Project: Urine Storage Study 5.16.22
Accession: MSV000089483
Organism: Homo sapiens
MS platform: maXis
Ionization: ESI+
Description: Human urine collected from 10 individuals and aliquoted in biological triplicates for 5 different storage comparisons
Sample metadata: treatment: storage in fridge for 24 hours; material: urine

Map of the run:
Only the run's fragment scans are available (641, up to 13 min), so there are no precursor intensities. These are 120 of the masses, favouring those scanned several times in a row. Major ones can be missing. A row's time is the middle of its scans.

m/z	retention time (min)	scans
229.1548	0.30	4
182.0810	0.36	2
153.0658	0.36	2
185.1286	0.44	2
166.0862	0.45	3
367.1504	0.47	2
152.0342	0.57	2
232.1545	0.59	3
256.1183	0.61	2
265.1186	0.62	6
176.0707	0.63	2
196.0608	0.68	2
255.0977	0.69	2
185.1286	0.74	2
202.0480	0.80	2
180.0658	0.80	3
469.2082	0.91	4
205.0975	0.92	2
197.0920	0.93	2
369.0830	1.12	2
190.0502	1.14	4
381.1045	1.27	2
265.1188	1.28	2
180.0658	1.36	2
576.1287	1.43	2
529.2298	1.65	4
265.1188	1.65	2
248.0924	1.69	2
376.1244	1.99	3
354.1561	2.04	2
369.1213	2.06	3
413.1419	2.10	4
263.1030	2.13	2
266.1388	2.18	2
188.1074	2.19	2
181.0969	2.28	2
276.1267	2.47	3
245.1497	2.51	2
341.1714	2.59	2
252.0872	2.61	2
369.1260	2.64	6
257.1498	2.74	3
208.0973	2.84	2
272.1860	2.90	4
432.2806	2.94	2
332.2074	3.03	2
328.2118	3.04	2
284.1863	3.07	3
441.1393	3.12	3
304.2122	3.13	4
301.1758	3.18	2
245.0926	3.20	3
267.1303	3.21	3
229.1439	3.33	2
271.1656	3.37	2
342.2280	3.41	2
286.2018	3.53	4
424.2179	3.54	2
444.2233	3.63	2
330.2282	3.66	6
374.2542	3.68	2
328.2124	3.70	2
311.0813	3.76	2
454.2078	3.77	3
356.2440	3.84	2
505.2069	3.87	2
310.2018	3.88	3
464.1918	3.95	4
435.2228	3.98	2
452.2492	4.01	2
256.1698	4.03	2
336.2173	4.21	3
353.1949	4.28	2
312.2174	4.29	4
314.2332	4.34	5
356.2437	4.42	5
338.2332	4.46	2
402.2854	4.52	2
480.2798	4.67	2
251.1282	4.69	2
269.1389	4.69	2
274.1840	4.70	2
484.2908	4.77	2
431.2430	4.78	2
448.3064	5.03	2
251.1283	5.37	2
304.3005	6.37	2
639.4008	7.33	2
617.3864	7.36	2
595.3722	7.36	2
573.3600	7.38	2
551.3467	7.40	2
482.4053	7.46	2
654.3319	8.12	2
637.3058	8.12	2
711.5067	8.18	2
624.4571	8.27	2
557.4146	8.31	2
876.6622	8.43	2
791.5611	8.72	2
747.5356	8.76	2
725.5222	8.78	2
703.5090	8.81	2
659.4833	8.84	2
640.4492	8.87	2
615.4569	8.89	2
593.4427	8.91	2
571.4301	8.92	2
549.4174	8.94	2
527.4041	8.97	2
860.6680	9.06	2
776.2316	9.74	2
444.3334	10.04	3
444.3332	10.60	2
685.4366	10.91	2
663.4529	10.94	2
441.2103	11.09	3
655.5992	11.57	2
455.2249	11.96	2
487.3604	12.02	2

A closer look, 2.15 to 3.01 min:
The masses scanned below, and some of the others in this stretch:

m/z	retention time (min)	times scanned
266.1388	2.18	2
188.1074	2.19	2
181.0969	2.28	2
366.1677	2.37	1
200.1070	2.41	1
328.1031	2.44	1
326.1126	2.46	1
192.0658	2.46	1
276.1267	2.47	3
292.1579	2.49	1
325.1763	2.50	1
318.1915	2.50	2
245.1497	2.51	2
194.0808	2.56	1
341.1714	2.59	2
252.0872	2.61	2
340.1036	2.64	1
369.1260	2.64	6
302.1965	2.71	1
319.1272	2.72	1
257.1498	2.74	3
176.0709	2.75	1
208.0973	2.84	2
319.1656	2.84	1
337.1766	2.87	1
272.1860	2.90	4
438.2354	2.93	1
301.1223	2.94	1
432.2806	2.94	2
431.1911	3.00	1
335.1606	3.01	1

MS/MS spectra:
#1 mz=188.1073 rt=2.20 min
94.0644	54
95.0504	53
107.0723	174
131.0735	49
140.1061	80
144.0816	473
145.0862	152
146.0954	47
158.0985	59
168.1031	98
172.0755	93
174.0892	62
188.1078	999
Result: Tentative composition C12H14NO+. The call may need more than this one scan.
Assigned peaks:
  188.1078: C12H14NO+ precursor
  172.0755: C11H10NO+ loss of CH4
  144.0816: C10H10N+ loss of C2H4O
  131.0735: C9H9N+•
  107.0723: C7H9N+•
  94.0644: C6H8N+ loss of C6H6O

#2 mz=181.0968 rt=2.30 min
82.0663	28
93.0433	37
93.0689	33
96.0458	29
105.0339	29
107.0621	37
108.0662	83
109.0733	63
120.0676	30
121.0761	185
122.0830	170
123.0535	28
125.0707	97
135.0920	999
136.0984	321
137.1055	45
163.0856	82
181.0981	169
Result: Mass differences fit CH2O2 to 135.0920, C2H4O2 to 121.0761. Low-mass fragments fit 135.0920 C8H11N2+, 125.0707 C6H9N2O+, 121.0761 C7H9N2+, 108.0662 C3H10NO3+.

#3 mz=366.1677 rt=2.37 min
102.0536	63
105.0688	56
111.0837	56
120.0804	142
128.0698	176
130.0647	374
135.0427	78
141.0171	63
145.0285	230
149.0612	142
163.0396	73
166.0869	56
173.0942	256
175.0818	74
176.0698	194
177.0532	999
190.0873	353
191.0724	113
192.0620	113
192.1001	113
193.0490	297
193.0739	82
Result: Low-mass fragments fit 166.0869 C9H12NO2+, 130.0647 C9H8N+, 120.0804 C8H10N+. Often a marker: 130.0647 (indole methylene); isomers are possible.

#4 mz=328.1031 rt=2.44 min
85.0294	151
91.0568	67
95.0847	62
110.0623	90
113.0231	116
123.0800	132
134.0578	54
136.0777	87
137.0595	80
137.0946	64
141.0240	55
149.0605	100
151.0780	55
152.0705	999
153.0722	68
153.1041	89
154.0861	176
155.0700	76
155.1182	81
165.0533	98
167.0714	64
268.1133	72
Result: [M+H]+ of C14H17NO8; probably Acetaminophen glucuronide, CC(=O)Nc1ccc(OC2OC(C(=O)O)C(O)C(O)C2O)cc1 or a near isomer. This scan alone may not settle the call.
Assigned peaks:
  155.0700: C8H11O3+
  154.0861: C8H12NO2+
  152.0705: C8H10NO2+
  149.0605: C9H9O2+
  137.0595: C8H9O2+
  123.0800: C8H11O+
  113.0231: C5H5O3+
  95.0847: C7H11+
  85.0294: C4H5O2+

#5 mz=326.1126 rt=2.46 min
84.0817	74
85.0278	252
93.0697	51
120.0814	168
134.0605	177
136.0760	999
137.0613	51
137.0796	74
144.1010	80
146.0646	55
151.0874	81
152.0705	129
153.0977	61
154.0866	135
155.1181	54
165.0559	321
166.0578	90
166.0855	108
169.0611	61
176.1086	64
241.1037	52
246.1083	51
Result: Tentative composition C15H17N3NaO4+. Another ion of the same compound would help confirm this.
Assigned peaks:
  169.0611: C7H9N2O3+
  166.0855: C9H12NO2+
  165.0559: C10H8NNa+•
  154.0866: C8H12NO2+
  152.0705: C8H10NO2+
  151.0874: C8H11N2O+
  136.0760: C8H10NO+
  134.0605: C8H8NO+
  120.0814: C8H10N+
  93.0697: C7H9+
  85.0278: C4H5O2+
  84.0817: C5H10N+

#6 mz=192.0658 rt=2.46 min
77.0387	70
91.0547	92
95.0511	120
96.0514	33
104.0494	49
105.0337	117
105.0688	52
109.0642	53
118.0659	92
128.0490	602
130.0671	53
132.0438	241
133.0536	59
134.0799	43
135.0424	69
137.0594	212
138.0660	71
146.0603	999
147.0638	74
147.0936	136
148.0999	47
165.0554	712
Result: C10H10NO3+; most likely C10H9NO3 as [M+H]+. No structure assigned.
Chance of each structure for C10H9NO3 [M+H]+:
  (2-oxo-2,3-dihydro-1H-indol-3-yl)acetic acid, O=C(O)CC1C(O)=Nc2ccccc21: 26%
  other: 74%
Assigned peaks:
  165.0554: C9H9O3+ loss of HCN
  146.0603: C9H8NO+ loss of CH2O2
  137.0594: C8H9O2+ loss of C2HNO
  132.0438: C8H6NO+ loss of C2H4O2
  128.0490: C9H6N+ loss of CH2O2 + H2O
  118.0659: C8H8N+ loss of C2H2O3
  109.0642: C7H9O+ loss of C3HNO2
  105.0337: C7H5O+ loss of C3H5NO2
  104.0494: C7H6N+ loss of C3H4O3
  91.0547: C7H7+
  77.0387: C6H5+

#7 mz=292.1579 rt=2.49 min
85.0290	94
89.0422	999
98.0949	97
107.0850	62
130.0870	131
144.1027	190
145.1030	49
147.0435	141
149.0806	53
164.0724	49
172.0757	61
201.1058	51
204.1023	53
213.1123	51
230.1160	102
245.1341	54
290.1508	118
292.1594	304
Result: Tentative composition C13H26NO4S+.
Assigned peaks:
  292.1594: C13H26NO4S+ precursor
  213.1123: C11H17O4+
  149.0806: C6H13O4+
  147.0435: C9H7O2+
  144.1027: C7H14NO2+
  130.0870: C6H12NO2+
  107.0850: C8H11+
  89.0422: C4H9S+
  85.0290: C4H5O2+

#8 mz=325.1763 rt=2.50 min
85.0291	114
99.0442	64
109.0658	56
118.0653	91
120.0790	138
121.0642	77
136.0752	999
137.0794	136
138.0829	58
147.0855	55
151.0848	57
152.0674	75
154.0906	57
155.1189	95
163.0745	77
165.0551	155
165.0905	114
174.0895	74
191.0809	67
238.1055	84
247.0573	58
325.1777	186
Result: Tentative composition C16H25N2O5+.
Chance of each structure for C16H24N2O5 [M+H]+:
  C[N+](C)(C)CC(CC(=O)[O-])OC(=O)C(N)Cc1ccc(O)cc1 (in silico): 11%
  other: 89%
Assigned peaks:
  325.1777: C16H25N2O5+ precursor
  191.0809: C10H11N2O2+
  165.0905: C10H13O2+
  165.0551: C9H9O3+
  155.1189: C8H15N2O+
  136.0752: C8H10NO+
  121.0642: C8H9O+
  118.0653: C8H8N+
  109.0658: C7H9O+
  99.0442: C5H7O2+
  85.0291: C4H5O2+

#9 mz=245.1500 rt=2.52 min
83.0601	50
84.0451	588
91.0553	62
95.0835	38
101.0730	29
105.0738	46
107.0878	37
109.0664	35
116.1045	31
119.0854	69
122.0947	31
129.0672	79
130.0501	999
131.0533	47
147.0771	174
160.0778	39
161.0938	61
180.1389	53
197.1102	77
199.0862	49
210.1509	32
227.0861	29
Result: [M+H]+ of C11H20N2O4; probably hexanoylglutamine, CCCCCC(=O)NC(CCC(N)=O)C(=O)O or a near isomer. This scan alone may not settle the call.
Chance of each structure for C11H20N2O4 [M+H]+:
  hexanoylglutamine, CCCCCC(=O)NC(CCC(N)=O)C(=O)O: 38%
  isocaproylglutamine, CC(C)CCC(=O)NC(CCC(N)=O)C(=O)O: 8%
  other: 54%
Assigned peaks:
  147.0771: C5H11N2O3+ loss of C6H10O
  130.0501: C5H8NO3+
  119.0854: C9H11+
  91.0553: C7H7+
  84.0451: C4H6NO+
  83.0601: C4H7N2+

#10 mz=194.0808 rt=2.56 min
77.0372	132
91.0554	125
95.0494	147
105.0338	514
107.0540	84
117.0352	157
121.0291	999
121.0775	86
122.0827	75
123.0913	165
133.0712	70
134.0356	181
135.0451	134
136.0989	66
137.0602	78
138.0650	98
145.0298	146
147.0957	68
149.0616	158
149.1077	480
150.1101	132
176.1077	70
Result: Tentative composition C10H12NO3+.
Assigned peaks:
  137.0602: C8H9O2+ loss of C2H3NO
  135.0451: C8H7O2+ loss of C2H5NO
  134.0356: C8H6O2+•
  121.0291: C7H5O2+ loss of C3H7NO
  105.0338: C7H5O+ loss of C3H7NO2
  95.0494: C6H7O+ loss of C4H5NO2

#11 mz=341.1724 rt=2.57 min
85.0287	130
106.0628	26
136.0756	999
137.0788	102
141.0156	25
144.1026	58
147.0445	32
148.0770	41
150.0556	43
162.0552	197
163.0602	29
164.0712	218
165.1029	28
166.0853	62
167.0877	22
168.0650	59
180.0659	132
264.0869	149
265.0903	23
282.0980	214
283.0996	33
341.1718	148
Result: Mass differences fit C3H9N to 282.0980. Low-mass fragments fit 144.1026 C7H14NO2+, 136.0756 C8H10NO+, 85.0287 C4H5O2+. Often a marker: 136.0756 (tyrosine immonium); isomers are possible.

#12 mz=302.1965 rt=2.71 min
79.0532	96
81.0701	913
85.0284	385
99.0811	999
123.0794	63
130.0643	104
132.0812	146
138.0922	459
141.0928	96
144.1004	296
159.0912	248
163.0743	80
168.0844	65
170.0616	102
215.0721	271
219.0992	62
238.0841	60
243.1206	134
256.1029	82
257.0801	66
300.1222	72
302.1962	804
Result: C15H28NO5+; most likely C15H27NO5 as [M+H]+. No structure assigned. This scan alone may not settle the call.
Assigned peaks:
  302.1962: C15H28NO5+ precursor
  138.0922: C8H12NO+
  132.0812: C9H10N+
  130.0643: C9H8N+
  99.0811: C6H11O+
  85.0284: C4H5O2+
  81.0701: C6H9+

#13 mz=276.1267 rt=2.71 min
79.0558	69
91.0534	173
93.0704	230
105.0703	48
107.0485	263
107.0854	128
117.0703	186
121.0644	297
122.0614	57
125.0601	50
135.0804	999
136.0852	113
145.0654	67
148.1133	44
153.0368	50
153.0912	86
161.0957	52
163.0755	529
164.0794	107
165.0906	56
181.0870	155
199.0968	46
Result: Tentative composition C12H22NO4S+.
Assigned peaks:
  199.0968: C10H15O4+ loss of C2H7NS
  181.0870: C10H13O3+
  165.0906: C10H13O2+
  163.0755: C10H11O2+
  161.0957: C11H13O+
  153.0912: C9H13O2+
  145.0654: C10H9O+
  135.0804: C9H11O+
  125.0601: C7H9O2+
  121.0644: C8H9O+
  117.0703: C9H9+
  107.0854: C8H11+
  107.0485: C7H7O+
  105.0703: C8H9+
  93.0704: C7H9+
  91.0534: C7H7+

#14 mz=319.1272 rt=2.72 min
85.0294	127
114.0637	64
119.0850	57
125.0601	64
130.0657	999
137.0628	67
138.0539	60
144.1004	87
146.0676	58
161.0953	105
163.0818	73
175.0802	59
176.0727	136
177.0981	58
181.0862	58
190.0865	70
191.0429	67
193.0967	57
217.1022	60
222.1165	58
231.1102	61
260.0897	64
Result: C14H20N2NaO5+; most likely C14H20N2O5 as [M+Na]+. No structure assigned. Another ion of the same compound would help confirm this.
Assigned peaks:
  260.0897: C12H15NNaO4+ loss of C2H5NO
  231.1102: C11H16N2NaO2+ loss of C3H4O3
  193.0967: C10H13N2O2+
  191.0429: C7H8N2NaO3+
  190.0865: C11H12NO2+
  181.0862: C10H13O3+
  161.0953: C11H13O+
  130.0657: C9H8N+
  125.0601: C7H9O2+
  119.0850: C9H11+
  85.0294: C4H5O2+

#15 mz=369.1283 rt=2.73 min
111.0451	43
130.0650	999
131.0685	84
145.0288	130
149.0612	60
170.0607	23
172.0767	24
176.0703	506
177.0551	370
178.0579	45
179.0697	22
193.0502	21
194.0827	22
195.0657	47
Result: C16H21N2O8+; most likely C16H17NO8 as [M+NH4]+. No structure assigned.
Chance of each structure for C16H17NO8 [M+NH4]+:
  Indolylacetylglucuronide, O=C(Cc1c[nH]c2ccccc12)OC1OC(C(=O)O)C(O)C(O)C1O: 13%
  O=C(O)Cc1cn(C2OC(C(=O)O)C(O)C(O)C2O)c2ccccc12 (in silico): 4%
  other: 83%
Assigned peaks:
  195.0657: C10H11O4+
  177.0551: C10H9O3+
  176.0703: C10H10NO2+
  145.0288: C9H5O2+
  130.0650: C9H8N+
  111.0451: C6H7O2+

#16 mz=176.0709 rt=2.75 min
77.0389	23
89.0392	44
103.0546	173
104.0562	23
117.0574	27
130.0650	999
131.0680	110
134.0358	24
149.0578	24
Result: The ion is C10H10NO2+.
Assigned peaks:
  130.0650: C9H8N+ loss of CH2O2
  103.0546: C8H7+ loss of C2H3NO2
  89.0392: C7H5+ loss of C3H5NO2

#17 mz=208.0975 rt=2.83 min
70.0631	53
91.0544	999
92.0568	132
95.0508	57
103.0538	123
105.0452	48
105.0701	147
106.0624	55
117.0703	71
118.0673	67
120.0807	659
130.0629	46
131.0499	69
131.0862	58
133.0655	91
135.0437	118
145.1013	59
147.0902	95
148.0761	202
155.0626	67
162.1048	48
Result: C11H14NO3+; most likely C11H13NO3 as [M+H]+. No structure assigned.
Assigned peaks:
  148.0761: C9H10NO+ loss of C2H4O2
  135.0437: C8H7O2+ loss of C3H7NO
  133.0655: C9H9O+ loss of C2H5NO2
  131.0862: C10H11+ loss of CH3NO3
  131.0499: C9H7O+ loss of C2H7NO2
  120.0807: C8H10N+ loss of C3H4O3
  117.0703: C9H9+ loss of C2H5NO3
  105.0701: C8H9+
  103.0538: C8H7+
  91.0544: C7H7+

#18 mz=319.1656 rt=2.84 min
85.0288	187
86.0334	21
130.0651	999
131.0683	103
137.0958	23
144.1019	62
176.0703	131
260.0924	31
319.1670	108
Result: [M+H]+ of C17H22N2O4; best candidate, uncertain: C[N+](C)(C)CC(CC(=O)[O-])OC(=O)Cc1c[nH]c2ccccc12.
Chance of each structure for C17H22N2O4 [M+H]+:
  C[N+](C)(C)CC(CC(=O)[O-])OC(=O)Cc1c[nH]c2ccccc12: 64%
  other: 36%
Assigned peaks:
  319.1670: C17H23N2O4+ precursor
  176.0703: C10H10NO2+
  144.1019: C7H14NO2+
  130.0651: C9H8N+
  85.0288: C4H5O2+

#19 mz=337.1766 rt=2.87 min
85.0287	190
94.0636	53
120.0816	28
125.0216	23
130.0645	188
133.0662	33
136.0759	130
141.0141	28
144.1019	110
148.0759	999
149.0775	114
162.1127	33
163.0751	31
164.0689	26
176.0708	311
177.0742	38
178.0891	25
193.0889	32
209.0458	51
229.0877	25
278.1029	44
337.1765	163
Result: Tentative composition C17H25N2O5+.
Chance of each structure for C17H24N2O5 [M+H]+:
  C[N+](C)(C)CC(CC(=O)[O-])OC(=O)CCC(=O)Nc1ccccc1 (in silico): 14%
  other: 86%
Assigned peaks:
  337.1765: C17H25N2O5+ precursor
  278.1029: C14H16NO5+ loss of C3H9N
  176.0708: C10H10NO2+
  148.0759: C9H10NO+
  144.1019: C7H14NO2+
  136.0759: C8H10NO+
  130.0645: C9H8N+
  85.0287: C4H5O2+

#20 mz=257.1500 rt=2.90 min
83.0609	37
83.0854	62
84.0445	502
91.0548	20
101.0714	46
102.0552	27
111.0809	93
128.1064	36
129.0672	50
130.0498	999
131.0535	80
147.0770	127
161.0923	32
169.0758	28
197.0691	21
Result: C12H21N2O4+; most likely C12H20N2O4 as [M+H]+. No structure assigned.
Chance of each structure for C12H20N2O4 [M+H]+:
  N(2)-[(2E)-3-methylhex-2-enoyl]-glutamine, CCCC(C)=CC(=O)NC(CCC(N)=O)C(=O)O: 17%
  5-amino-2-(hept-2-enoylamino)-5-oxopentanoic acid, CCCCC=CC(=O)NC(CCC(N)=O)C(=O)O (in silico): 6%
  other: 77%
Assigned peaks:
  147.0770: C5H11N2O3+
  130.0498: C5H8NO3+
  111.0809: C7H11O+
  101.0714: C4H9N2O+
  84.0445: C4H6NO+
  83.0854: C6H11+

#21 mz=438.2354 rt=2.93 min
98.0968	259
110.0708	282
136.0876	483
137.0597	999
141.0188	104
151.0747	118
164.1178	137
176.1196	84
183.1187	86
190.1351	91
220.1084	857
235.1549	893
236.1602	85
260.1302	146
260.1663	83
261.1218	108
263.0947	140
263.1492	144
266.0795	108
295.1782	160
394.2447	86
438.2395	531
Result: Mass differences fit C8H13NO5 to 235.1549. Low-mass fragments fit 164.1178 C9H14N3+, 141.0188 C6H5O4+, 110.0708 C5H8N3+, 98.0968 C6H12N+. Often a marker: 110.0708 (histidine immonium); isomers are possible. Tentative formulas, best first: C20H32N5O6+, score 0.13.

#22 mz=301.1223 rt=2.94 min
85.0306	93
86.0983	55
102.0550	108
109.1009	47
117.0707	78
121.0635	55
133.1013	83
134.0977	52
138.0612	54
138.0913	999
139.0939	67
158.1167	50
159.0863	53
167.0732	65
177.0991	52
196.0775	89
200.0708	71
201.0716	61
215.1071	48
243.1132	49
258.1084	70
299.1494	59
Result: Tentative composition C13H21N2O4S+.
Assigned peaks:
  200.0708: C12H10NO2+
  138.0913: C8H12NO+
  133.1013: C10H13+
  117.0707: C9H9+
  109.1009: C8H13+
  102.0550: C4H8NO2+

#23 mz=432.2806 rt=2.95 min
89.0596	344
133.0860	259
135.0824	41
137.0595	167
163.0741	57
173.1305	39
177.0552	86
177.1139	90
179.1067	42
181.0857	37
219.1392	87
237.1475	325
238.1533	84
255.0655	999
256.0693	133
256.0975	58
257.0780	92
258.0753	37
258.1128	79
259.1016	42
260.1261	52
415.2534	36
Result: The ion is C18H42NO10+. Much of the strong signal is not assigned to this ion.

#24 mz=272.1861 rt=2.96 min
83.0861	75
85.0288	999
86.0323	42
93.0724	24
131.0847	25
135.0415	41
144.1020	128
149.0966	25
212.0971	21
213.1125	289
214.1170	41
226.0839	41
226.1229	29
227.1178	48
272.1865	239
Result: [M+H]+ of CAR 7:1, C14H25NO4 (rule-based lipid annotation).
Assigned peaks:
  272.1865: C14H26NO4+ precursor
  213.1125: C11H17O4+ loss of C3H9N
  144.1020: C7H14NO2+
  85.0288: C4H5O2+
  83.0861: C6H11+

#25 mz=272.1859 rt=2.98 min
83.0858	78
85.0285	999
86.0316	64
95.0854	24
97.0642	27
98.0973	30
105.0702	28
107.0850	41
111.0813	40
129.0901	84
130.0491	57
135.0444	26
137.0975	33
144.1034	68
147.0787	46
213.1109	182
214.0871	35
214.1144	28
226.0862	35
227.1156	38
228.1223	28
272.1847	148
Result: [M+H]+ of CAR 7:1, C14H25NO4 (rule-based lipid annotation).
Assigned peaks:
  272.1847: C14H26NO4+ precursor
  130.0491: C5H8NO3+
  111.0813: C7H11O+
  107.0850: C8H11+
  85.0285: C4H5O2+
  83.0858: C6H11+

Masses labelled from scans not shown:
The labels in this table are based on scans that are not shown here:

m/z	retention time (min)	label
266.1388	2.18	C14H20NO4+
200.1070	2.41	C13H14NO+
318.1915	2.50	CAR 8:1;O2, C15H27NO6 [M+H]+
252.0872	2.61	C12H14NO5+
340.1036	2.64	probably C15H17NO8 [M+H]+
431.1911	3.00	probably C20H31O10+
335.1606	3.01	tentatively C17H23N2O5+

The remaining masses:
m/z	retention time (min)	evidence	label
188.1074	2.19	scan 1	tentatively C12H14NO+
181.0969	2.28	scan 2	unlabelled
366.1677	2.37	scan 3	unlabelled
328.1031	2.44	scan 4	likely Acetaminophen glucuronide or an isomer, C14H17NO8 [M+H]+
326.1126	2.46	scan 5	tentatively C15H17N3NaO4+
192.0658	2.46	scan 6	probably C10H9NO3 [M+H]+
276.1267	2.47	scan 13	tentatively C12H22NO4S+
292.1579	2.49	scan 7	tentatively C13H26NO4S+
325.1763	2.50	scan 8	tentatively C16H25N2O5+
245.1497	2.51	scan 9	likely hexanoylglutamine or an isomer, C11H20N2O4 [M+H]+
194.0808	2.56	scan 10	tentatively C10H12NO3+
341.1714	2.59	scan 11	unlabelled
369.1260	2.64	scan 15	probably C16H17NO8 [M+NH4]+
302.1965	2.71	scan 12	probably C15H27NO5 [M+H]+
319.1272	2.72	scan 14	probably C14H20N2O5 [M+Na]+
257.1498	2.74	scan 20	probably C12H20N2O4 [M+H]+
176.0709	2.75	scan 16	C10H10NO2+
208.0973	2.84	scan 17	probably C11H13NO3 [M+H]+
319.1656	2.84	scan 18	tentatively C[N+](C)(C)CC(CC(=O)[O-])OC(=O)Cc1c[nH]c2ccccc12, C17H22N2O4 [M+H]+
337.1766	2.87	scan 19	tentatively C17H25N2O5+
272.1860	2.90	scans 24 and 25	CAR 7:1, C14H25NO4 [M+H]+
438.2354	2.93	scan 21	unlabelled
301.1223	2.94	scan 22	tentatively C13H21N2O4S+
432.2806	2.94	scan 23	probably C18H42NO10+ (the spectrum may be mixed)